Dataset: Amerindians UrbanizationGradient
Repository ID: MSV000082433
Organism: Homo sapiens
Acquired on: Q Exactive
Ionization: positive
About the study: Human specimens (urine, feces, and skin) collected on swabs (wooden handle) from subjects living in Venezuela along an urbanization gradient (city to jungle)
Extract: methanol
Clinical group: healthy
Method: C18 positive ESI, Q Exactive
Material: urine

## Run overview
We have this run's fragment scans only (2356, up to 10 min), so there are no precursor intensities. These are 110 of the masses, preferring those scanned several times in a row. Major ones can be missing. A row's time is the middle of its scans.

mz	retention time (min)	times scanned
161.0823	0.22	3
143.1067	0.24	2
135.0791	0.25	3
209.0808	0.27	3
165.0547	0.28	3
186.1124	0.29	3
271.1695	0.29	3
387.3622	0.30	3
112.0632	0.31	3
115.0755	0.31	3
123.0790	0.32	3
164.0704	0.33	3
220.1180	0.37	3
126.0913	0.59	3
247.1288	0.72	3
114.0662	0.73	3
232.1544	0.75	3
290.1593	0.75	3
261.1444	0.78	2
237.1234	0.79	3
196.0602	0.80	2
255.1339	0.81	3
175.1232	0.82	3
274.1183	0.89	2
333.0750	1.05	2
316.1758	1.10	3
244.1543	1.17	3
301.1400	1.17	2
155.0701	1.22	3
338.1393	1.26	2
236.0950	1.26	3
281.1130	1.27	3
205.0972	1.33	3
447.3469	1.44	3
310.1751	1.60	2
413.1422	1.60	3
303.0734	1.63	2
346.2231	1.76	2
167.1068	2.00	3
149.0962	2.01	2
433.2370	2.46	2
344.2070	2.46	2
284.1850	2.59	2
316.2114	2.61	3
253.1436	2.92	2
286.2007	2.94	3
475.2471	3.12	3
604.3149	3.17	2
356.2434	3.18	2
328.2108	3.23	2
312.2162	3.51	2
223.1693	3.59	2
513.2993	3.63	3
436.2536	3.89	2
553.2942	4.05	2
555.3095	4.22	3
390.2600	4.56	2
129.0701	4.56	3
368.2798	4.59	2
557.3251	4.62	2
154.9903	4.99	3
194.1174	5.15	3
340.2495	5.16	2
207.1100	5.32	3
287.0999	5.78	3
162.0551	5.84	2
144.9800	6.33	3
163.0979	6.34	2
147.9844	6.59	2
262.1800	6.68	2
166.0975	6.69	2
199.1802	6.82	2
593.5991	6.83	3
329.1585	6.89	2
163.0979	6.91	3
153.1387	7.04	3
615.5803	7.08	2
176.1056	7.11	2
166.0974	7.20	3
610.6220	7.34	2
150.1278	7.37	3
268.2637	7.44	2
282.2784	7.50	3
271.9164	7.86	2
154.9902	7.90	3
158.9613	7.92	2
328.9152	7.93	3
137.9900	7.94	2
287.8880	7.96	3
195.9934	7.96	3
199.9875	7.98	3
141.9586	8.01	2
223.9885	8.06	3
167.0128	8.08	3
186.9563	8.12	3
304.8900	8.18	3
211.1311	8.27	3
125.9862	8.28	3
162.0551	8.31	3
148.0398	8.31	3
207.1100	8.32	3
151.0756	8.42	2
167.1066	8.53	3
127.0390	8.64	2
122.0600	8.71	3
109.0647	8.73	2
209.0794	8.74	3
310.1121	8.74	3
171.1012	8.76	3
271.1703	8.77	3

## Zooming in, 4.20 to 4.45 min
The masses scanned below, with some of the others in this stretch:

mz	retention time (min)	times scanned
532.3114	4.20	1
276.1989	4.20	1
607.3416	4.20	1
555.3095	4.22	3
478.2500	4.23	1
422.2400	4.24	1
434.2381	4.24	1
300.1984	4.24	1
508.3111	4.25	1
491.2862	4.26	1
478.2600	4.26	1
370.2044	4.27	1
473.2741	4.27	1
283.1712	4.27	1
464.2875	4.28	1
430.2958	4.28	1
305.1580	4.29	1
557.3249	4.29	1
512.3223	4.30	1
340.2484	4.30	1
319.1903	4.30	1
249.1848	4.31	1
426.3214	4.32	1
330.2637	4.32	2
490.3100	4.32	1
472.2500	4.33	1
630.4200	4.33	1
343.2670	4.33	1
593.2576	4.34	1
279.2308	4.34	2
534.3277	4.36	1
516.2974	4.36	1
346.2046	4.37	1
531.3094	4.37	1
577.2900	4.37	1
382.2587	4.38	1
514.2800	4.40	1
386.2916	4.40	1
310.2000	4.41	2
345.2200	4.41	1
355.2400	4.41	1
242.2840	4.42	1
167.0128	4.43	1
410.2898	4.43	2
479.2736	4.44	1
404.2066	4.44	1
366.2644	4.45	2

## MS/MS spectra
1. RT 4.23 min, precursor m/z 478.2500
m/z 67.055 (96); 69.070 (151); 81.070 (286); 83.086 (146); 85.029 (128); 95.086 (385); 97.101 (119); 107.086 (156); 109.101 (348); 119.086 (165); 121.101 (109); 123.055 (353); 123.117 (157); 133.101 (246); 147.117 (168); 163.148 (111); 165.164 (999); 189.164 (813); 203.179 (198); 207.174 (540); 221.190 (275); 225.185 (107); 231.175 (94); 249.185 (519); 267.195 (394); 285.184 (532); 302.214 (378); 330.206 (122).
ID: Small ions: 165.164 C12H21+, 163.148 C12H19+, 147.117 C11H15+, 133.101 C10H13+, 123.117 C9H15+, 121.101 C9H13+, 119.086 C9H11+, 109.101 C8H13+, 107.086 C8H11+, 97.101 C7H13+, 95.086 C7H11+, 85.029 C4H5O2+, 83.086 C6H11+, 81.070 C6H9+, 69.070 C5H9+, 67.055 C5H7+.

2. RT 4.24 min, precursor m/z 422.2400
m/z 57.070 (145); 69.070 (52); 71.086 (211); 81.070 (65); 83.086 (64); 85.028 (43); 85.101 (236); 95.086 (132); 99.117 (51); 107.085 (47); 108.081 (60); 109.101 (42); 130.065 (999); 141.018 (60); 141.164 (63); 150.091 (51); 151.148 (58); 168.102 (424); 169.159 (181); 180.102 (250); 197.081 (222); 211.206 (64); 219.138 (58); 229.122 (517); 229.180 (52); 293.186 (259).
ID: Small ions: 169.159 C11H21O+, 151.148 C11H19+, 141.164 C10H21+, 130.065 C9H8N+, 108.081 C7H10N+, 99.117 C7H15+, 95.086 C7H11+, 85.101 C6H13+, 83.086 C6H11+, 81.070 C6H9+, 71.086 C5H11+, 69.070 C5H9+, 57.070 C4H9+. Formula candidates: C19H36NO9+ 0.17.

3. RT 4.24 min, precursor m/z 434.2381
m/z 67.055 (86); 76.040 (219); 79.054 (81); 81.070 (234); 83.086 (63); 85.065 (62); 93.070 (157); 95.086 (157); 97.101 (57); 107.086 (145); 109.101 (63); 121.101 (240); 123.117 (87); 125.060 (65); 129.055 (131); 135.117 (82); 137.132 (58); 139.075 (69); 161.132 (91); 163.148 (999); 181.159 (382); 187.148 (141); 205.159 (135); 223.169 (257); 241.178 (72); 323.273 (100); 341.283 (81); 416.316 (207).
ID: Ion formula probably C20H36NO9+.
Assigned peaks:
223.169: C14H23O2+
205.159: C14H21O+
187.148: C14H19+
181.159: C12H21O+
163.148: C12H19+
161.132: C12H17+
139.075: C8H11O2+
137.132: C10H17+
135.117: C10H15+
129.055: C6H9O3+
125.060: C7H9O2+
123.117: C9H15+
121.101: C9H13+
109.101: C8H13+
107.086: C8H11+
97.101: C7H13+
95.086: C7H11+
93.070: C7H9+
85.065: C5H9O+
83.086: C6H11+
81.070: C6H9+
79.054: C6H7+
67.055: C5H7+

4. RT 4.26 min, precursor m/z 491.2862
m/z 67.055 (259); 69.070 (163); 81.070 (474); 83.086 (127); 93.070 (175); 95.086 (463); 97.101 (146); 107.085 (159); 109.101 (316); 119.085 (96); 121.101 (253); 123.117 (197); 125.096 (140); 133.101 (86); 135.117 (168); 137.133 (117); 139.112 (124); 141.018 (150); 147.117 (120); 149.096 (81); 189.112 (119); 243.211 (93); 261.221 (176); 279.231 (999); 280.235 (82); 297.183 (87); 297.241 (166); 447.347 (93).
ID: Ion C24H43O10+, likely [M+H]+ of C24H42O10; structure open.
Assigned peaks:
297.241: C18H33O3+
279.231: C18H31O2+
261.221: C18H29O+
243.211: C18H27+
189.112: C9H17O4+
149.096: C10H13O+
147.117: C11H15+
141.018: C6H5O4+
139.112: C9H15O+
137.133: C10H17+
135.117: C10H15+
133.101: C10H13+
125.096: C8H13O+
123.117: C9H15+
121.101: C9H13+
119.085: C9H11+
109.101: C8H13+
107.085: C8H11+
97.101: C7H13+
95.086: C7H11+
93.070: C7H9+
83.086: C6H11+
81.070: C6H9+
69.070: C5H9+
67.055: C5H7+
Ranked candidates for C24H42O10 [M+H]+:
9-Hydroxy-10-O-glucuronoside-12Z-octadecenoate, CCCCCC=CCC(OC1OC(C(=O)O)C(O)C(O)C1O)C(O)CCCCCCCC(=O)O 0.10
12-Hydroxy-13-O-glucuronoside-octadec-9Z-enoate, CCCCCC(O)C(CC=CCCCCCCCC(=O)O)OC1OC(C(=O)O)C(O)C(O)C1O 0.08
12-O-Glucuronoside-13-hydroxyoctadec-9Z-enoate, CCCCCC(OC1OC(C(=O)O)C(O)C(O)C1O)C(O)CC=CCCCCCCCC(=O)O 0.08
none of these 0.74

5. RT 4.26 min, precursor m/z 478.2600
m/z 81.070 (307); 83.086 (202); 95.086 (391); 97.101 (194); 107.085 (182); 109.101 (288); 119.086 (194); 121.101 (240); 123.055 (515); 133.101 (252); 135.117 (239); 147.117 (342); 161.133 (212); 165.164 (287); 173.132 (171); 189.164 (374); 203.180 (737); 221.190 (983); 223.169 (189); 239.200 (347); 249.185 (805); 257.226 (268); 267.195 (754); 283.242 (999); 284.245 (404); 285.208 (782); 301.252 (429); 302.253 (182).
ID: Small ions: 173.132 C13H17+, 165.164 C12H21+, 161.133 C12H17+, 147.117 C11H15+, 135.117 C10H15+, 133.101 C10H13+, 121.101 C9H13+, 119.086 C9H11+, 109.101 C8H13+, 107.085 C8H11+, 97.101 C7H13+, 95.086 C7H11+, 83.086 C6H11+, 81.070 C6H9+.

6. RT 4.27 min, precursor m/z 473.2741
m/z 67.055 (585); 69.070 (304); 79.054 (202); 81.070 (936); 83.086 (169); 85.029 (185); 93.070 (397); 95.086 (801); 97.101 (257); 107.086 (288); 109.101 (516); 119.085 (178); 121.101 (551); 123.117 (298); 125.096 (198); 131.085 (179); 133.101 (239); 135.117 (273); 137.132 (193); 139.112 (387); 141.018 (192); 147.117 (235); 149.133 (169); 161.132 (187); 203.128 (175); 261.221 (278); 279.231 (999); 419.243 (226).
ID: Elutes with scan 4, and the two masses fit one molecule, C24H42O10, as [M+H]+ there and [M+H-H2O]+ here. The ion is then C24H41O9+.
Assigned peaks:
419.243: C24H35O6+ (3 H2O lost)
279.231: C18H31O2+
261.221: C18H29O+
203.128: C10H19O4+
161.132: C12H17+
149.133: C11H17+
147.117: C11H15+
141.018: C6H5O4+
139.112: C9H15O+
137.132: C10H17+
135.117: C10H15+
133.101: C10H13+
131.085: C10H11+
125.096: C8H13O+
123.117: C9H15+
121.101: C9H13+
119.085: C9H11+
109.101: C8H13+
107.086: C8H11+
97.101: C7H13+
95.086: C7H11+
93.070: C7H9+
85.029: C4H5O2+
83.086: C6H11+
81.070: C6H9+
79.054: C6H7+
69.070: C5H9+
67.055: C5H7+

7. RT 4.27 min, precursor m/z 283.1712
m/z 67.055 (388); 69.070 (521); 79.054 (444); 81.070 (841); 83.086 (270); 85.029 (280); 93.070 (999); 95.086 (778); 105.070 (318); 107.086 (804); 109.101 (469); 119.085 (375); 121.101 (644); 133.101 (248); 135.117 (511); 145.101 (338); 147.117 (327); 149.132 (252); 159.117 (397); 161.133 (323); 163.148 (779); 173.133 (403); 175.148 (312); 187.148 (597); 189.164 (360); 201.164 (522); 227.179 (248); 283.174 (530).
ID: Small ions: 173.133 C13H17+, 163.148 C12H19+, 161.133 C12H17+, 159.117 C12H15+, 149.132 C11H17+, 147.117 C11H15+, 145.101 C11H13+, 135.117 C10H15+, 133.101 C10H13+, 121.101 C9H13+, 119.085 C9H11+, 109.101 C8H13+, 107.086 C8H11+, 105.070 C8H9+, 95.086 C7H11+, 93.070 C7H9+, 85.029 C4H5O2+, 83.086 C6H11+, 81.070 C6H9+, 79.054 C6H7+, 69.070 C5H9+, 67.055 C5H7+. Formula candidates: C16H27O2S+ 0.41.

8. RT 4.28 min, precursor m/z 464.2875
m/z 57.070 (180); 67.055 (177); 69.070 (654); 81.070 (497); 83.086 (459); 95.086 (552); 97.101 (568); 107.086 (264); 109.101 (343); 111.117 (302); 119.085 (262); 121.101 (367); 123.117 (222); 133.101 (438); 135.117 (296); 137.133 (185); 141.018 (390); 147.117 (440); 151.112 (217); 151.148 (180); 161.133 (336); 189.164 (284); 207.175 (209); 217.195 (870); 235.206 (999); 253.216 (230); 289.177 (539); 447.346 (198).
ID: Ion formula probably C22H42NO9+.
Assigned peaks:
253.216: C16H29O2+
235.206: C16H27O+
217.195: C16H25+
207.175: C14H23O+
189.164: C14H21+
161.133: C12H17+
151.148: C11H19+
151.112: C10H15O+
147.117: C11H15+
141.018: C6H5O4+
137.133: C10H17+
135.117: C10H15+
133.101: C10H13+
123.117: C9H15+
121.101: C9H13+
119.085: C9H11+
111.117: C8H15+
109.101: C8H13+
107.086: C8H11+
97.101: C7H13+
95.086: C7H11+
83.086: C6H11+
81.070: C6H9+
69.070: C5H9+
67.055: C5H7+
57.070: C4H9+

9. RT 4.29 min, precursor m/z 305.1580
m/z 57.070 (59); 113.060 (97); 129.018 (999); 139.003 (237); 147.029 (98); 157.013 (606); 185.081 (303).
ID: Tentatively 5-butoxy-3-butoxycarbonyl-3-hydroxy-5-oxopentanoic acid, CCCCOC(=O)CC(O)(CC(=O)O)C(=O)OCCCC or a related isomer (C14H24O7, [M+H]+). Class: Carboxylic acids and derivatives.
Assigned peaks:
185.081: C9H13O4+
157.013: C6H5O5+
147.029: C5H7O5+
129.018: C5H5O4+
113.060: C6H9O2+
57.070: C4H9+
Ranked candidates for C14H24O7 [M+H]+:
5-butoxy-3-butoxycarbonyl-3-hydroxy-5-oxopentanoic acid, CCCCOC(=O)CC(O)(CC(=O)O)C(=O)OCCCC 0.36
1,3-Dibutyl citrate, CCCCOC(=O)CC(O)(CC(=O)OCCCC)C(=O)O 0.22
CCCCOC(=O)CC(O)(CC(=O)OCC)C(=O)OCC 0.03
none of these 0.39

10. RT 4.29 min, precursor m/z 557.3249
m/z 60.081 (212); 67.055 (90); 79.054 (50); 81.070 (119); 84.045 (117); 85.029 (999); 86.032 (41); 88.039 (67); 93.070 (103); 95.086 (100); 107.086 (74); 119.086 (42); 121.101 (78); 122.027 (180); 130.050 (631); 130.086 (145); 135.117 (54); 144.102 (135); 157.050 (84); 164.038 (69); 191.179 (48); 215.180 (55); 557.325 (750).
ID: Small ions: 135.117 C10H15+, 130.050 C5H8NO3+, 121.101 C9H13+, 107.086 C8H11+, 95.086 C7H11+, 93.070 C7H9+, 88.039 C3H6NO2+, 85.029 C4H5O2+, 84.045 C4H6NO+, 81.070 C6H9+, 67.055 C5H7+, 60.081 C3H10N+. Formula candidates: C28H49N2O7S+ 0.09.

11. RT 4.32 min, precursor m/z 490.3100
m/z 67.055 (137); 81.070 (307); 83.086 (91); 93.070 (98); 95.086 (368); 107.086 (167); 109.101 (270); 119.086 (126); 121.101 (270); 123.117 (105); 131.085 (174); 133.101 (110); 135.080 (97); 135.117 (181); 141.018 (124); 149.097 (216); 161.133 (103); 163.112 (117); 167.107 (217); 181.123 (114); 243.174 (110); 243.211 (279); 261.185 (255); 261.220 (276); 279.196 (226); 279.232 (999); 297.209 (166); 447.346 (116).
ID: Small ions: 161.133 C12H17+, 149.097 C10H13O+, 135.117 C10H15+, 133.101 C10H13+, 131.085 C10H11+, 123.117 C9H15+, 121.101 C9H13+, 119.086 C9H11+, 109.101 C8H13+, 107.086 C8H11+, 95.086 C7H11+, 93.070 C7H9+, 83.086 C6H11+, 81.070 C6H9+, 67.055 C5H7+.

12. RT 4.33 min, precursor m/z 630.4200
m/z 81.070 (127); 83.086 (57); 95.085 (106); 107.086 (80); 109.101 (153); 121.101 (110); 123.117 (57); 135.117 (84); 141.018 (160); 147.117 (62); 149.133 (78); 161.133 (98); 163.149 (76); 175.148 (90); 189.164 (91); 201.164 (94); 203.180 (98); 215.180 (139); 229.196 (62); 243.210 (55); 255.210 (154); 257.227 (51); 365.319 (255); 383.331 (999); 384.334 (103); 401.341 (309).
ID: Ion C33H60NO10+, likely [M+NH4]+ of C33H56O10; structure open.

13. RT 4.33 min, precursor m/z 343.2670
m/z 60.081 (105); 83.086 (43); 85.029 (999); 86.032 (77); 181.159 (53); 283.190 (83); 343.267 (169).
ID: Ion formula C19H36NO4+; adduct and structure open. Class: Fatty Acyls. The selected precursor is its M+1 isotope peak.

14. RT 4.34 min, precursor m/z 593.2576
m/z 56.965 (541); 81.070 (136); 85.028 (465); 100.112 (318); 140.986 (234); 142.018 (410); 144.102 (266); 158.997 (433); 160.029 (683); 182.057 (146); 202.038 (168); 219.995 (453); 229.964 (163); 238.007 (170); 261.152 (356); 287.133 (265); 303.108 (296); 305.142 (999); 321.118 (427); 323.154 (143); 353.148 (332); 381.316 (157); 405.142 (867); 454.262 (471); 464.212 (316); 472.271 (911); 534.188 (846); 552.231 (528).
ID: Small ions: 100.112 C6H14N+, 85.028 C4H5O2+, 81.070 C6H9+.

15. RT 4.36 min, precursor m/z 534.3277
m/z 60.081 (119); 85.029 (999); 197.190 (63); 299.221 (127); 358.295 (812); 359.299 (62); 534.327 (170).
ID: Precursor loses C6H8O6 to 358.295. Formula candidates: C26H48NO10+ 0.75. If C26H48NO10+: fragments: 358.295 C20H40NO4+, 299.221 C17H31O4+, 197.190 C13H25O+, 85.029 C4H5O2+.

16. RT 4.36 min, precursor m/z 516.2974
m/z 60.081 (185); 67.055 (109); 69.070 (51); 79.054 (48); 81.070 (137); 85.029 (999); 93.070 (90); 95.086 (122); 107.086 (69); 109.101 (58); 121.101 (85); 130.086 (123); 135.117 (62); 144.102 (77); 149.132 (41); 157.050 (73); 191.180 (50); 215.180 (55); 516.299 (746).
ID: Small ions: 135.117 C10H15+, 121.101 C9H13+, 109.101 C8H13+, 107.086 C8H11+, 95.086 C7H11+, 93.070 C7H9+, 85.029 C4H5O2+, 81.070 C6H9+, 69.070 C5H9+, 67.055 C5H7+, 60.081 C3H10N+. Formula candidates: C26H46NO7S+ 0.38; C29H42NO7+ 0.11.

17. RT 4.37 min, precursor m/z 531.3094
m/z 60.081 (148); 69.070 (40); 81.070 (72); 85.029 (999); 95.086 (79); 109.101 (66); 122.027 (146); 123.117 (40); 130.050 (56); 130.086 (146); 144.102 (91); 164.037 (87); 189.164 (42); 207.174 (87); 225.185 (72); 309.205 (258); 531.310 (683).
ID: Small ions: 130.050 C5H8NO3+, 109.101 C8H13+, 95.086 C7H11+, 85.029 C4H5O2+, 81.070 C6H9+, 60.081 C3H10N+. Formula candidates: C26H47N2O7S+ 0.38.

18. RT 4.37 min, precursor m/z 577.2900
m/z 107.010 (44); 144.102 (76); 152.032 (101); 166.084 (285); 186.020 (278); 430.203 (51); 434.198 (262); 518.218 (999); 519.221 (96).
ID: Ion formula probably C28H46N2NaO7S+.
Assigned peaks:
518.218: C25H37NNaO7S+ (C3H9N lost)
430.203: C22H33NNaO4S+
166.084: C7H13NNaO2+
152.032: C5H7NNaO3+
144.102: C7H14NO2+
107.010: C4H4NaO2+

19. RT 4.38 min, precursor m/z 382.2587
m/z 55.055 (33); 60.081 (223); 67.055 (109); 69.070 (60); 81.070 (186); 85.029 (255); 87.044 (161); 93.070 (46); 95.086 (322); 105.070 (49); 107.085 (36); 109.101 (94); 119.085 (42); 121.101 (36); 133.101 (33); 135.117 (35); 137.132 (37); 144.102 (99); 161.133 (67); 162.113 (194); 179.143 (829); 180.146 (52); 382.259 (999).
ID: Ion C21H36NO5+, likely [M+H]+ of C21H35NO5; structure open.
Assigned peaks:
382.259: C21H36NO5+ precursor
179.143: C12H19O+
162.113: C7H16NO3+
161.133: C12H17+
144.102: C7H14NO2+
137.132: C10H17+
135.117: C10H15+
133.101: C10H13+
121.101: C9H13+
119.085: C9H11+
109.101: C8H13+
107.085: C8H11+
105.070: C8H9+
95.086: C7H11+
93.070: C7H9+
87.044: C4H7O2+
85.029: C4H5O2+
81.070: C6H9+
69.070: C5H9+
67.055: C5H7+
60.081: C3H10N+
55.055: C4H7+

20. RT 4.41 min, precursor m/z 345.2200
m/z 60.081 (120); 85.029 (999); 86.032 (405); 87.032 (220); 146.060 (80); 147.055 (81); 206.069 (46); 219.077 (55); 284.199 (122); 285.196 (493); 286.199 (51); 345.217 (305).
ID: Small ions: 85.029 C4H5O2+, 60.081 C3H10N+.

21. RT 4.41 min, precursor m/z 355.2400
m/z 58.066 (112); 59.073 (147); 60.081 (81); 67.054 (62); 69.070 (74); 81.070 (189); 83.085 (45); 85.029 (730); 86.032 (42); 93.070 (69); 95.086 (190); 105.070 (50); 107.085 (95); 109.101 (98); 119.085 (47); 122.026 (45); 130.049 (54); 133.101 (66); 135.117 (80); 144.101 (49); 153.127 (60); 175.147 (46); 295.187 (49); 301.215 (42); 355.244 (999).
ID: Small ions: 135.117 C10H15+, 133.101 C10H13+, 130.049 C5H8NO3+, 119.085 C9H11+, 109.101 C8H13+, 107.085 C8H11+, 105.070 C8H9+, 95.086 C7H11+, 93.070 C7H9+, 85.029 C4H5O2+, 83.085 C6H11+, 81.070 C6H9+, 69.070 C5H9+, 67.054 C5H7+, 60.081 C3H10N+, 58.066 C3H8N+.

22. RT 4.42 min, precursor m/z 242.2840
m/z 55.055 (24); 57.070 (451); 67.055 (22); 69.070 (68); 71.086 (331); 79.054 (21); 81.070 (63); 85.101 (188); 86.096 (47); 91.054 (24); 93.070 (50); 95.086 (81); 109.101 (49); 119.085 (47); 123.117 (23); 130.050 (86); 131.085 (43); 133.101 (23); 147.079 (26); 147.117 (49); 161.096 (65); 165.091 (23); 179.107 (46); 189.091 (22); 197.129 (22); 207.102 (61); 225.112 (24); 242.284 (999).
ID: Ion formula C16H36N+; adduct and structure open. This scan alone may not settle the call.
Assigned peaks:
242.284: C16H36N+ precursor
86.096: C5H12N+
85.101: C6H13+
71.086: C5H11+
69.070: C5H9+
57.070: C4H9+
55.055: C4H7+

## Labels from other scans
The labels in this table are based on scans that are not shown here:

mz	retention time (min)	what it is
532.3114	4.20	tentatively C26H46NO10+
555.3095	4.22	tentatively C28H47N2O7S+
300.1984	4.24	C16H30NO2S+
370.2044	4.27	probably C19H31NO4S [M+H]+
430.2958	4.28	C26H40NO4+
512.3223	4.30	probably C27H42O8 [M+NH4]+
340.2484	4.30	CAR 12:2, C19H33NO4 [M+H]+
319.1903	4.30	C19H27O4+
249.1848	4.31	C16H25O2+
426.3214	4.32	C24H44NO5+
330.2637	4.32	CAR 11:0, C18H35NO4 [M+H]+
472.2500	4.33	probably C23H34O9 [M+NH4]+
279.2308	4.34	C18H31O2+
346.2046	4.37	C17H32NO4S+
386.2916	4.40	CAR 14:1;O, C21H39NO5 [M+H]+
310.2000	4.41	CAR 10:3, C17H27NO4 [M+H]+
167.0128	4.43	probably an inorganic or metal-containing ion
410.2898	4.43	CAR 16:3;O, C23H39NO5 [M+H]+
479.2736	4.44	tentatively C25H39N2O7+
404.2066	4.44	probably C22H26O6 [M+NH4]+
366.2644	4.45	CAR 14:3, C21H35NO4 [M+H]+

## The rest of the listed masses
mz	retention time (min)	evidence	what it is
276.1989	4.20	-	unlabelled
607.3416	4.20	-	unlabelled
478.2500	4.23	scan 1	unlabelled
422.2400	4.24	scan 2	unlabelled
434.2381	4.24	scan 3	tentatively C20H36NO9+
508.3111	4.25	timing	probably [M+NH4]+ of the molecule that gives 491.2862 (C24H42O10)
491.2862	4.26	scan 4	probably C24H42O10 [M+H]+
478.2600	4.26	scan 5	unlabelled
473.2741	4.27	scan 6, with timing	probably [M+H-H2O]+ of the molecule that gives 491.2862 (C24H42O10)
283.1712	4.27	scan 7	unlabelled
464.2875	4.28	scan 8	tentatively C22H42NO9+
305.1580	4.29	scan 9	tentatively 5-butoxy-3-butoxycarbonyl-3-hydroxy-5-oxopentanoic acid or an isomer, C14H24O7 [M+H]+
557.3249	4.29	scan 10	unlabelled
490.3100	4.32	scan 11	unlabelled
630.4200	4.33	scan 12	probably C33H56O10 [M+NH4]+
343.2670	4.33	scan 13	perhaps an isotope peak of C19H36NO4+
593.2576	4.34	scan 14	unlabelled
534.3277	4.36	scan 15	unlabelled
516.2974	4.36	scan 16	unlabelled
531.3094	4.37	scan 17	unlabelled
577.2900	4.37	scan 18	tentatively C28H46N2NaO7S+
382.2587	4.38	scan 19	probably C21H35NO5 [M+H]+
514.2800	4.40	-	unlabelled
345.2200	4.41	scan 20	unlabelled
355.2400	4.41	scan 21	unlabelled
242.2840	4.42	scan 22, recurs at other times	probably C16H36N+ (perhaps background, or a peak's tail)

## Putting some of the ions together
- At 4.26 min, 3 masses probably come from one molecule, C24H42O10: 491.2862 [M+H]+, 508.3111 [M+NH4]+ and 473.2741 [M+H-H2O]+.